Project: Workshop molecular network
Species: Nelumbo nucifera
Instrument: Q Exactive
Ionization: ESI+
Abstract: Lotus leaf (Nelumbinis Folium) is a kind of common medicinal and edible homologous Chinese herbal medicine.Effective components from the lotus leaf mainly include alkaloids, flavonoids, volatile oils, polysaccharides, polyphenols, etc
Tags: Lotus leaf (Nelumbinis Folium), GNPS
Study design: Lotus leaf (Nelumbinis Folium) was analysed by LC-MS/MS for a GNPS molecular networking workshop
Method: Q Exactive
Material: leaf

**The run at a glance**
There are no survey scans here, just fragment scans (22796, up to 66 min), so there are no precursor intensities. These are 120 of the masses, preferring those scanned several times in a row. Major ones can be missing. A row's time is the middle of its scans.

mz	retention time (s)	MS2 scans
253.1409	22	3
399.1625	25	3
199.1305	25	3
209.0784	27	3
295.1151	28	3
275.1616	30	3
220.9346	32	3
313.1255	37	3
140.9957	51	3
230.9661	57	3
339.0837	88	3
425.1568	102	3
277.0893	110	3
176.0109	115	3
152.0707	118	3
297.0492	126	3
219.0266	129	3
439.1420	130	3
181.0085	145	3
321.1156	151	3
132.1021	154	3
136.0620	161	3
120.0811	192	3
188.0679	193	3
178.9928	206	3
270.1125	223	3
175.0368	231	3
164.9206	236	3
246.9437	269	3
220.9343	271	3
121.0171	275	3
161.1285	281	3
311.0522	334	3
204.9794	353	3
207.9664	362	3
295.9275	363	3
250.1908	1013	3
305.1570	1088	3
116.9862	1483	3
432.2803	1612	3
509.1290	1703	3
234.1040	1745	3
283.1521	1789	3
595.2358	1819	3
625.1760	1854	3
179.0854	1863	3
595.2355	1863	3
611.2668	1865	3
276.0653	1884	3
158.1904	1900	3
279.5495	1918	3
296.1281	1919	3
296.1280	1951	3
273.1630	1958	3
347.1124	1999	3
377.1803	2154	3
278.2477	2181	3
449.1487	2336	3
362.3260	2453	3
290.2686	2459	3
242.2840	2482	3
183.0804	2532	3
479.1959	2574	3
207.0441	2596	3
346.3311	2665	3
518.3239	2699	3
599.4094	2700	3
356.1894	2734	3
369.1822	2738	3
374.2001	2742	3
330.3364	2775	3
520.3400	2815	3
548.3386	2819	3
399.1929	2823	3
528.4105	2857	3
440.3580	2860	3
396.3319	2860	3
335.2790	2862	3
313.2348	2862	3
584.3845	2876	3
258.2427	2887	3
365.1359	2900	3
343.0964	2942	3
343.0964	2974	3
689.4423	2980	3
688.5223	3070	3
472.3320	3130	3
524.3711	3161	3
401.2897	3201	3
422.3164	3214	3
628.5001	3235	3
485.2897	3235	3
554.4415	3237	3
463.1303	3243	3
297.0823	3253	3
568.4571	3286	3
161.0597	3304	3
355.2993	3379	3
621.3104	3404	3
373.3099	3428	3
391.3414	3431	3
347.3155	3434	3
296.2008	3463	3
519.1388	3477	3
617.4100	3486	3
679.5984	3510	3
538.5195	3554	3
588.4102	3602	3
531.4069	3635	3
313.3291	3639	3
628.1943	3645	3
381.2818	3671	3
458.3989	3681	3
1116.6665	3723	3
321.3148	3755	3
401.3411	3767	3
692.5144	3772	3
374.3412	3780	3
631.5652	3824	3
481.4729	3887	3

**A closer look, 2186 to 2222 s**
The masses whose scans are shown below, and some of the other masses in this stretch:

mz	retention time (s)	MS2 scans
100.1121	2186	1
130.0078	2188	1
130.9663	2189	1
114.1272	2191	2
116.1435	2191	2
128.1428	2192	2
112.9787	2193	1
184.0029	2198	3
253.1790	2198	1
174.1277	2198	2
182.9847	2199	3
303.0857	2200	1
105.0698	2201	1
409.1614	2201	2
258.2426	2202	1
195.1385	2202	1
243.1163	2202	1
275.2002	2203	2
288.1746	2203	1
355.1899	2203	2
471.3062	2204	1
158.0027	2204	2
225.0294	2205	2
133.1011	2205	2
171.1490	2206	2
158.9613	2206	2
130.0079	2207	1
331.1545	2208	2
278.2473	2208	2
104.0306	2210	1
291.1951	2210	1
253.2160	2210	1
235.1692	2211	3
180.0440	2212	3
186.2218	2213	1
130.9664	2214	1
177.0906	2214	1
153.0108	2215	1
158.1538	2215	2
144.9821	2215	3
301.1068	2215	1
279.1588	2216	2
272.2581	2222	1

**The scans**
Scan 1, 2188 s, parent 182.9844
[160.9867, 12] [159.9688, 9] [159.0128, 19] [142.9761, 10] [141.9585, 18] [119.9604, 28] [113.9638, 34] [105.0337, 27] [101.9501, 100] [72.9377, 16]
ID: Reads as inorganic or metal-containing ion.

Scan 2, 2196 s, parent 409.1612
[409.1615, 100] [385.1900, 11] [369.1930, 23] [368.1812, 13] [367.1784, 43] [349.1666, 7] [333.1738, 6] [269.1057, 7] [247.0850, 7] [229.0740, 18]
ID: Composition C22H26NaO6+; not identified further. This ion alone may not settle the call. Much of the strong signal is not assigned to this ion.

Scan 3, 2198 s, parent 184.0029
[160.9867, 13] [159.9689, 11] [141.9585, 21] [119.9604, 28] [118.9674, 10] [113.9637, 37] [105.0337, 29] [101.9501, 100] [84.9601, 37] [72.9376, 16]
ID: Reads as inorganic or metal-containing ion.

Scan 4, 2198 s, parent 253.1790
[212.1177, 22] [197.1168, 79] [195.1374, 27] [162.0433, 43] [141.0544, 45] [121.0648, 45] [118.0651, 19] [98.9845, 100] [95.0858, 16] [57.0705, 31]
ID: Ion C15H25O3+, likely [M+H]+ of C15H24O3; structure open.
Assigned peaks:
  m/z 57.0705 C4H9+ (C11H16O3 lost)
  m/z 95.0858 C7H11+ (C8H14O3 lost)
  m/z 121.0648 C8H9O+ (C7H16O2 lost)
  m/z 141.0544 C7H9O3+ (C8H16 lost)
  m/z 195.1374 C12H19O2+ (C3H6O lost)
  m/z 197.1168 C11H17O3+ (C4H8 lost)

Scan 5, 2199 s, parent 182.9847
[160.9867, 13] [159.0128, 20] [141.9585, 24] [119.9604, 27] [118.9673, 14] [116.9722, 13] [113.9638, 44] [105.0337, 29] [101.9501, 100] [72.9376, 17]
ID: Reads as inorganic or metal-containing ion.

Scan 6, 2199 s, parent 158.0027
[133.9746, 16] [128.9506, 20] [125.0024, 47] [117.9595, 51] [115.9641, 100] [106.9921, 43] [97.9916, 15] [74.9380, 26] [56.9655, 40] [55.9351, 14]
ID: Reads as inorganic or metal-containing ion.

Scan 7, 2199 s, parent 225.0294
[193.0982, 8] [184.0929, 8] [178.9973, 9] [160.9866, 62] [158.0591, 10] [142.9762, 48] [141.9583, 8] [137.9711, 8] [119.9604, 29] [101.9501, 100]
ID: Reads as inorganic or metal-containing ion.

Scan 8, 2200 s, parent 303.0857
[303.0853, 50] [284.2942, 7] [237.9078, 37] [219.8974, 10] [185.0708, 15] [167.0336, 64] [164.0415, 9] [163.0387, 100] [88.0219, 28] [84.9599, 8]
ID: Composition C16H15O6+; not identified further.
Assigned peaks:
  m/z 163.0387 C9H7O3+ (C7H8O3 lost)
  m/z 167.0336 C8H7O4+ (C8H8O2 lost)
  m/z 303.0853 precursor

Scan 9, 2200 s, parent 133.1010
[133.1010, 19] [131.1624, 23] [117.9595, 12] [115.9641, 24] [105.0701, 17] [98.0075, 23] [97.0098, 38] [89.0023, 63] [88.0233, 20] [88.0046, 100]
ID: Ion formula probably C10H13+. Possibly formed in the source. Much of the strong signal is not assigned to this ion.

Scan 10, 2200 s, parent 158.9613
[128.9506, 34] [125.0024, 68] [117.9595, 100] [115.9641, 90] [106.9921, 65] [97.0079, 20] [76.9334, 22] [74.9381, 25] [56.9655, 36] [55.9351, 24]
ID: Reads as salt cluster ion.

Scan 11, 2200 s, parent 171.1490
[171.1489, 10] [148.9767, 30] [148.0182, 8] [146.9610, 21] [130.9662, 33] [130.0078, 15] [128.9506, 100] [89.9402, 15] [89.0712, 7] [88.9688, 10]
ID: Ion formula probably C9H19N2O+. The call may need more than this one scan. Much of the strong signal is not assigned to this ion.

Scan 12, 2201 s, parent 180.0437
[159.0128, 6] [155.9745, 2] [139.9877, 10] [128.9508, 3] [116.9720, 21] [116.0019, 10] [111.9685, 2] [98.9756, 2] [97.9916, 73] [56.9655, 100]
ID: Likely calcium adduct ion: CaC6H10N3O+.

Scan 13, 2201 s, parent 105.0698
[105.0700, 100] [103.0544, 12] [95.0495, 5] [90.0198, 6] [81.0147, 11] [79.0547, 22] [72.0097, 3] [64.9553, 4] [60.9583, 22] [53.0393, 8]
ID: Composition C8H9+; not identified further.

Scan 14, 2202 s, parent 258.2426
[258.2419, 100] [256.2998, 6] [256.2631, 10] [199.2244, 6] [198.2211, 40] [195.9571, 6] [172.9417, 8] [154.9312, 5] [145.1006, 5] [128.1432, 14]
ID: Composition C15H32NO2+; not identified further.
Assigned peaks:
  m/z 128.1432 C8H18N+ (C7H14O2 lost)
  m/z 198.2211 C13H28N+ (C2H4O2 lost)
  m/z 258.2419 precursor

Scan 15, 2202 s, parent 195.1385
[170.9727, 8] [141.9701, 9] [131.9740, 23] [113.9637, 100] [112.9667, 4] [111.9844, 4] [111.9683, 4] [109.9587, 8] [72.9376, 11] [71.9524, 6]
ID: Ion C12H19O2+, likely [M+H]+ of C12H18O2; structure open. Much of the strong signal is not assigned to this ion.

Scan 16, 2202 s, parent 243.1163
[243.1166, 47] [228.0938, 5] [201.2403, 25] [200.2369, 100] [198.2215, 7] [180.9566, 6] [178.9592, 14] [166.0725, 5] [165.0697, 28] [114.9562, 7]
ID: Ion formula probably C19H15+. The call may need more than this one scan. Much of the strong signal is not assigned to this ion.

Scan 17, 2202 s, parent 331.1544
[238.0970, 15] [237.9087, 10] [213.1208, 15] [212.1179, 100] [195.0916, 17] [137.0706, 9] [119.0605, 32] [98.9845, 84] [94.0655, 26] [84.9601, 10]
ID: Ion formula probably C20H19N4O+. Likely class: Benzene and substituted derivatives.
Structure candidates for C20H18N4O [M+H]+, most likely first:
  1-(N,N'-diphenylcarbamimidoyl)-3-phenylurea, O=C(NC(=Nc1ccccc1)Nc1ccccc1)Nc1ccccc1 0.33
  other 0.67
Assigned peaks:
  m/z 94.0655 C6H8N+
  m/z 119.0605 C7H7N2+
  m/z 137.0706 C7H9N2O+ (C13H10N2 lost)
  m/z 195.0916 C13H11N2+ (C7H8N2O lost)
  m/z 212.1179 C13H14N3+ (C7H5NO lost)
  m/z 238.0970 C14H12N3O+ (C6H7N lost)

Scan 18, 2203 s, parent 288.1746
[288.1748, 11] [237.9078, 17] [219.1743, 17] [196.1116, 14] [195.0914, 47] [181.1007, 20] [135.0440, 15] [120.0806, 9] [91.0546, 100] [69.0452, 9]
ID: [M+H]+ of C21H21N; best candidate, uncertain: Tribenzylamine, c1ccc(CN(Cc2ccccc2)Cc2ccccc2)cc1.
Structure candidates for C21H21N [M+H]+, most likely first:
  Tribenzylamine, c1ccc(CN(Cc2ccccc2)Cc2ccccc2)cc1 0.61
  N-benzyl-2-(4-phenylphenyl)ethanamine, c1ccc(CNCCc2ccc(-c3ccccc3)cc2)cc1 0.05
  other 0.34
Assigned peaks:
  m/z 91.0546 C7H7+ (C14H15N lost)
  m/z 120.0806 C8H10N+ (C13H12 lost)
  m/z 181.1007 C14H13+ (C7H9N lost)
  m/z 196.1116 C14H14N+ (C7H8 lost)
  m/z 288.1748 precursor

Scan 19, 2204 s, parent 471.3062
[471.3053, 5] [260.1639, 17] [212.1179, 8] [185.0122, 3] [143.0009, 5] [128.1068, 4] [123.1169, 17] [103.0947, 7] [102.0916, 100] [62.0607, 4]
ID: Ion C24H43N2O7+, likely [M+H]+ of C24H42N2O7; structure open.
Assigned peaks:
  m/z 62.0607 C2H8NO+
  m/z 102.0916 C5H12NO+
  m/z 123.1169 C9H15+
  m/z 128.1068 C7H14NO+
  m/z 471.3053 precursor

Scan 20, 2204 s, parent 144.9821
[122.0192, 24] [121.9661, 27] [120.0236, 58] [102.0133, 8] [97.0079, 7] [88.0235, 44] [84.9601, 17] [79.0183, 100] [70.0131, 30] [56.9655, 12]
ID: Neutral losses: C2H4O2 to 84.9601. Formula: undetermined. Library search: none.

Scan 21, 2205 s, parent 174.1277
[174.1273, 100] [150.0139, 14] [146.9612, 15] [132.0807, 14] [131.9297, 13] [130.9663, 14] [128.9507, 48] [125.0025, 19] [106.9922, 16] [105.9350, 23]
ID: Ion formula probably C12H16N+. The call may need more than this one scan. Much of the strong signal is not assigned to this ion.

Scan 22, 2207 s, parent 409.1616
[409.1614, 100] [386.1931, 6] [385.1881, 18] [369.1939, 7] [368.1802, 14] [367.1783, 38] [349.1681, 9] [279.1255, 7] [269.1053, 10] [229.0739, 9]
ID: Composition C22H26NaO6+; not identified further. This ion alone may not settle the call.

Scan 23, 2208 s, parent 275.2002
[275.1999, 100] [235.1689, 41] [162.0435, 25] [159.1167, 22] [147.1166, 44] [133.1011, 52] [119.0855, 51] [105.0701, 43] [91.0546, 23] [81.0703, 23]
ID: Composition C18H27O2+; not identified further. Likely class: Fatty Acyls.
Assigned peaks:
  m/z 81.0703 C6H9+ (C12H18O2 lost)
  m/z 91.0546 C7H7+ (C11H20O2 lost)
  m/z 105.0701 C8H9+ (C10H18O2 lost)
  m/z 119.0855 C9H11+ (C9H16O2 lost)
  m/z 133.1011 C10H13+ (C8H14O2 lost)
  m/z 147.1166 C11H15+ (C7H12O2 lost)
  m/z 159.1167 C12H15+ (C6H12O2 lost)
  m/z 235.1689 C15H23O2+ (C3H4 lost)
  m/z 275.1999 precursor

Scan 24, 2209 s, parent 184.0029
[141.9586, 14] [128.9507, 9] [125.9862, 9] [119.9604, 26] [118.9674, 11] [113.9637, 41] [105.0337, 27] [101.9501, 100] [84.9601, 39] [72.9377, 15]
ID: Reads as inorganic or metal-containing ion.

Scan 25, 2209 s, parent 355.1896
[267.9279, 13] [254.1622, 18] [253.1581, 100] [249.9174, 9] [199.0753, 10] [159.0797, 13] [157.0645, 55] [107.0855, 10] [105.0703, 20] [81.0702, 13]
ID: Ion C22H27O4+, likely [M+H]+ of C22H26O4; structure open. Likely class: Steroids and steroid derivatives.
Structure candidates for C22H26O4 [M+H]+, most likely first:
  CC(=O)Oc1ccc2c(c1)CCC1C2=CCC2(C)C(OC(C)=O)CCC12 0.22
  other 0.78
Assigned peaks:
  m/z 81.0702 C6H9+
  m/z 105.0703 C8H9+
  m/z 107.0855 C8H11+
  m/z 157.0645 C11H9O+ (C11H18O3 lost)
  m/z 159.0797 C11H11O+ (C11H16O3 lost)
  m/z 199.0753 C13H11O2+ (C9H16O2 lost)
  m/z 253.1581 C18H21O+ (C4H6O3 lost)

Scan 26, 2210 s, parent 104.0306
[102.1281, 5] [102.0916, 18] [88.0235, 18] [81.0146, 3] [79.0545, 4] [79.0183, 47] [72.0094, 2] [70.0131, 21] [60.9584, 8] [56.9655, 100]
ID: Formula: undetermined. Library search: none.

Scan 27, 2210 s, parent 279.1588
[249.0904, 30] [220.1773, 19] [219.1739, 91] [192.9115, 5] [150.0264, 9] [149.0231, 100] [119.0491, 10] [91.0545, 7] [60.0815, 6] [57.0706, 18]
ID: Ion C16H23O4+, likely [M+H]+ of C16H22O4; structure open. Likely class: Benzene and substituted derivatives.
Structure candidates for C16H22O4 [M+H]+, most likely first:
  Dibutyl phthalate, CCCCOC(=O)c1ccccc1C(=O)OCCCC 0.18
  Diisobutyl phthalate, CC(C)COC(=O)c1ccccc1C(=O)OCC(C)C 0.06
  MEHP, CCCCC(CC)COC(=O)c1ccccc1C(=O)O 0.03
  other 0.73
Assigned peaks:
  m/z 57.0706 C4H9+
  m/z 91.0545 C7H7+ (C9H16O4 lost)
  m/z 119.0491 C8H7O+ (C8H16O3 lost)
  m/z 149.0231 C8H5O3+ (C8H18O lost)

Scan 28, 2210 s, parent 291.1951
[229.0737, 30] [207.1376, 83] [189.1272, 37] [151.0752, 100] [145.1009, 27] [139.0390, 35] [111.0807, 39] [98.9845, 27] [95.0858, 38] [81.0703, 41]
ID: Composition C18H27O3+; not identified further.
Assigned peaks:
  m/z 81.0703 C6H9+
  m/z 95.0858 C7H11+ (C11H16O3 lost)
  m/z 111.0807 C7H11O+ (C11H16O2 lost)
  m/z 139.0390 C7H7O3+ (C11H20 lost)
  m/z 145.1009 C11H13+ (C7H14O3 lost)
  m/z 151.0752 C9H11O2+ (C9H16O lost)
  m/z 189.1272 C13H17O+ (C5H10O2 lost)
  m/z 207.1376 C13H19O2+ (C5H8O lost)

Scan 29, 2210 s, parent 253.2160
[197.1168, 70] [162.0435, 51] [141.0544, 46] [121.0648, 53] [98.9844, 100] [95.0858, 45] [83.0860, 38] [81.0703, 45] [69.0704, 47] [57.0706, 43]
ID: Composition C16H29O2+; not identified further.
Assigned peaks:
  m/z 57.0706 C4H9+ (C12H20O2 lost)
  m/z 69.0704 C5H9+ (C11H20O2 lost)
  m/z 81.0703 C6H9+ (C10H20O2 lost)
  m/z 83.0860 C6H11+ (C10H18O2 lost)
  m/z 95.0858 C7H11+ (C9H18O2 lost)
  m/z 121.0648 C8H9O+

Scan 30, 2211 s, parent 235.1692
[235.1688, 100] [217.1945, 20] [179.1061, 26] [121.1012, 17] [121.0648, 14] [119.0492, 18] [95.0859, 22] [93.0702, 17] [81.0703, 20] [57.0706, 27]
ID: Ion C15H23O2+, likely [M+H]+ of C15H22O2; structure open.
Structure candidates for C15H22O2 [M+H]+, most likely first:
  3,5-Ditert-butyl-4-hydroxybenzaldehyde, CC(C)(C)c1cc(C=O)cc(C(C)(C)C)c1O 0.21
  3,5-Di-tert-butylsalicylaldehyde, CC(C)(C)c1cc(C=O)c(O)c(C(C)(C)C)c1 0.13
  3,5-Di-tert-butylbenzoic acid, CC(C)(C)c1cc(C(=O)O)cc(C(C)(C)C)c1 0.04
  other 0.62
Assigned peaks:
  m/z 57.0706 C4H9+ (C11H14O2 lost)
  m/z 81.0703 C6H9+ (C9H14O2 lost)
  m/z 93.0702 C7H9+ (C8H14O2 lost)
  m/z 95.0859 C7H11+ (C8H12O2 lost)
  m/z 119.0492 C8H7O+ (C7H16O lost)
  m/z 121.0648 C8H9O+ (C7H14O lost)
  m/z 121.1012 C9H13+ (C6H10O2 lost)
  m/z 179.1061 C11H15O2+ (C4H8 lost)
  m/z 235.1688 precursor

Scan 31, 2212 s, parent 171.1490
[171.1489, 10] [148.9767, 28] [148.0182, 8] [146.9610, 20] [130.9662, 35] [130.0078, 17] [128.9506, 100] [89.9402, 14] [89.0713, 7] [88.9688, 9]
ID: Ion formula probably C9H19N2O+. The call may need more than this one scan. Much of the strong signal is not assigned to this ion.

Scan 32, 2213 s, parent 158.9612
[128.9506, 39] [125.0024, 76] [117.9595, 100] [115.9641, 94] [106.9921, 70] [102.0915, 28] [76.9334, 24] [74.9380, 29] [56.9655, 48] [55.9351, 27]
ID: Reads as inorganic or metal-containing ion.

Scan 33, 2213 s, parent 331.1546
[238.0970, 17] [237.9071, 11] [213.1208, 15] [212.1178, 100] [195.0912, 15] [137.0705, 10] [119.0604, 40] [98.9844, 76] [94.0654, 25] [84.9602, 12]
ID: Ion formula probably C20H19N4O+. Likely class: Benzene and substituted derivatives.
Structure candidates for C20H18N4O [M+H]+, most likely first:
  1-(N,N'-diphenylcarbamimidoyl)-3-phenylurea, O=C(NC(=Nc1ccccc1)Nc1ccccc1)Nc1ccccc1 0.34
  other 0.66
Assigned peaks:
  m/z 94.0654 C6H8N+
  m/z 119.0604 C7H7N2+
  m/z 137.0705 C7H9N2O+ (C13H10N2 lost)
  m/z 195.0912 C13H11N2+ (C7H8N2O lost)
  m/z 212.1178 C13H14N3+ (C7H5NO lost)
  m/z 238.0970 C14H12N3O+ (C6H7N lost)

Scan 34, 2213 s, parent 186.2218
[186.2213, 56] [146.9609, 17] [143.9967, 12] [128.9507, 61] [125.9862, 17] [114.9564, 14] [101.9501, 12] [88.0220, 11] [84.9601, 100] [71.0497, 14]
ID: Reads as inorganic or metal-containing ion.

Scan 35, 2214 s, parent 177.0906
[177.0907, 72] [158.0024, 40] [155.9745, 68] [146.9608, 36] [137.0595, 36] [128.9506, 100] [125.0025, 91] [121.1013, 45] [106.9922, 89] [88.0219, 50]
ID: Ion formula probably C11H13O2+. Much of the strong signal is not assigned to this ion.

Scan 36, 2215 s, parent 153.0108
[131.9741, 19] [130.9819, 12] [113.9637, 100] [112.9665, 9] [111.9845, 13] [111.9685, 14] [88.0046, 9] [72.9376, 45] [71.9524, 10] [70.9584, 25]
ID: Reads as inorganic or metal-containing ion.

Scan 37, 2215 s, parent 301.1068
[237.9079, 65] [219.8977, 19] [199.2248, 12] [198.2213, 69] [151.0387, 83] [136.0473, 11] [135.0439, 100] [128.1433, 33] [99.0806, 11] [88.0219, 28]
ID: Ion C17H17O5+, likely [M+H]+ of C17H16O5; structure open. Much of the strong signal is not assigned to this ion.

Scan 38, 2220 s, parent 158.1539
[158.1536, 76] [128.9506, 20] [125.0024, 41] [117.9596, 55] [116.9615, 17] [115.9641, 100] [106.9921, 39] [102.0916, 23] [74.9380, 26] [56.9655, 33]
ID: Ion formula probably C9H20NO+. The call may need more than this one scan. Much of the strong signal is not assigned to this ion.

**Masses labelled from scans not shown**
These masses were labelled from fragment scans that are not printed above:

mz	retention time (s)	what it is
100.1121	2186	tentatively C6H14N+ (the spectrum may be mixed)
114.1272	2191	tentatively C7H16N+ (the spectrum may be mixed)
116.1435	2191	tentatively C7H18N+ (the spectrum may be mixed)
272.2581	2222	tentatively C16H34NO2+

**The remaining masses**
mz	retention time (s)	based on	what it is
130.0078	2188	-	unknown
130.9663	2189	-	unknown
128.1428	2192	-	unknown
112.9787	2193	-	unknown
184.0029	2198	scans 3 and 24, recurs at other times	probably an inorganic or metal-containing ion (perhaps background, or a peak's tail)
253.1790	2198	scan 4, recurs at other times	probably C15H24O3 [M+H]+ (perhaps background, or a peak's tail)
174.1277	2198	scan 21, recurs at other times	tentatively C12H16N+ (the spectrum may be mixed) (perhaps background, or a peak's tail)
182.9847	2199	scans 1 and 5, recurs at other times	probably an inorganic or metal-containing ion (perhaps background, or a peak's tail)
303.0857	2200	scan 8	C16H15O6+
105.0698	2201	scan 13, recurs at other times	probably C8H9+ (perhaps background, or a peak's tail)
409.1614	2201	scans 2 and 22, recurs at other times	probably C22H26NaO6+ (the spectrum may be mixed) (perhaps background, or a peak's tail)
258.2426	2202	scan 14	C15H32NO2+
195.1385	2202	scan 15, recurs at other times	probably C12H18O2 [M+H]+ (the spectrum may be mixed) (perhaps background, or a peak's tail)
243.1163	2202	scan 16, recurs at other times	tentatively C19H15+ (the spectrum may be mixed) (perhaps background, or a peak's tail)
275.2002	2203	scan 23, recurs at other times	C18H27O2+ (perhaps background, or a peak's tail)
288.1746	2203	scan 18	tentatively Tribenzylamine, C21H21N [M+H]+, usually a lab contaminant
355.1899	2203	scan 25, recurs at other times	probably C22H26O4 [M+H]+ (perhaps background, or a peak's tail)
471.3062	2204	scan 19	probably C24H42N2O7 [M+H]+
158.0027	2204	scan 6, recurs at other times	probably an inorganic or metal-containing ion (perhaps background, or a peak's tail)
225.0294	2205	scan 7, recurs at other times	probably an inorganic or metal-containing ion (perhaps background, or a peak's tail)
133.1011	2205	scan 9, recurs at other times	tentatively C10H13+ (the spectrum may be mixed) (perhaps background, or a peak's tail)
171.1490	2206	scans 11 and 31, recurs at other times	tentatively C9H19N2O+ (the spectrum may be mixed) (perhaps background, or a peak's tail)
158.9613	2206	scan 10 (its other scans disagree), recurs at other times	probably a salt cluster ion (perhaps background, or a peak's tail)
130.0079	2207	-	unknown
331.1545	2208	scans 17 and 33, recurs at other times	tentatively C20H19N4O+ (perhaps background, or a peak's tail)
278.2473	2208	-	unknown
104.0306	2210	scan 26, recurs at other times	unknown (perhaps background, or a peak's tail)
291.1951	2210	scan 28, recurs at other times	C18H27O3+ (perhaps background, or a peak's tail)
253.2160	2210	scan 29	C16H29O2+
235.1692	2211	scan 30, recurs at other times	probably C15H22O2 [M+H]+ (perhaps background, or a peak's tail)
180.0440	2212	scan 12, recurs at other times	probably a calcium adduct ion (perhaps background, or a peak's tail)
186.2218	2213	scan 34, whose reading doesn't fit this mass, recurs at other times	unknown (perhaps background, or a peak's tail)
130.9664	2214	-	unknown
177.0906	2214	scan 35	tentatively C11H13O2+ (the spectrum may be mixed)
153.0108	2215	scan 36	probably an inorganic or metal-containing ion
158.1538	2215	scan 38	tentatively C9H20NO+ (the spectrum may be mixed)
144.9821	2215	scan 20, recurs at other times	unknown (perhaps background, or a peak's tail)
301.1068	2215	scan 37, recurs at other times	probably C17H16O5 [M+H]+ (the spectrum may be mixed) (perhaps background, or a peak's tail)
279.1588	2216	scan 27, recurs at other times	probably C16H22O4 [M+H]+ (perhaps background, or a peak's tail)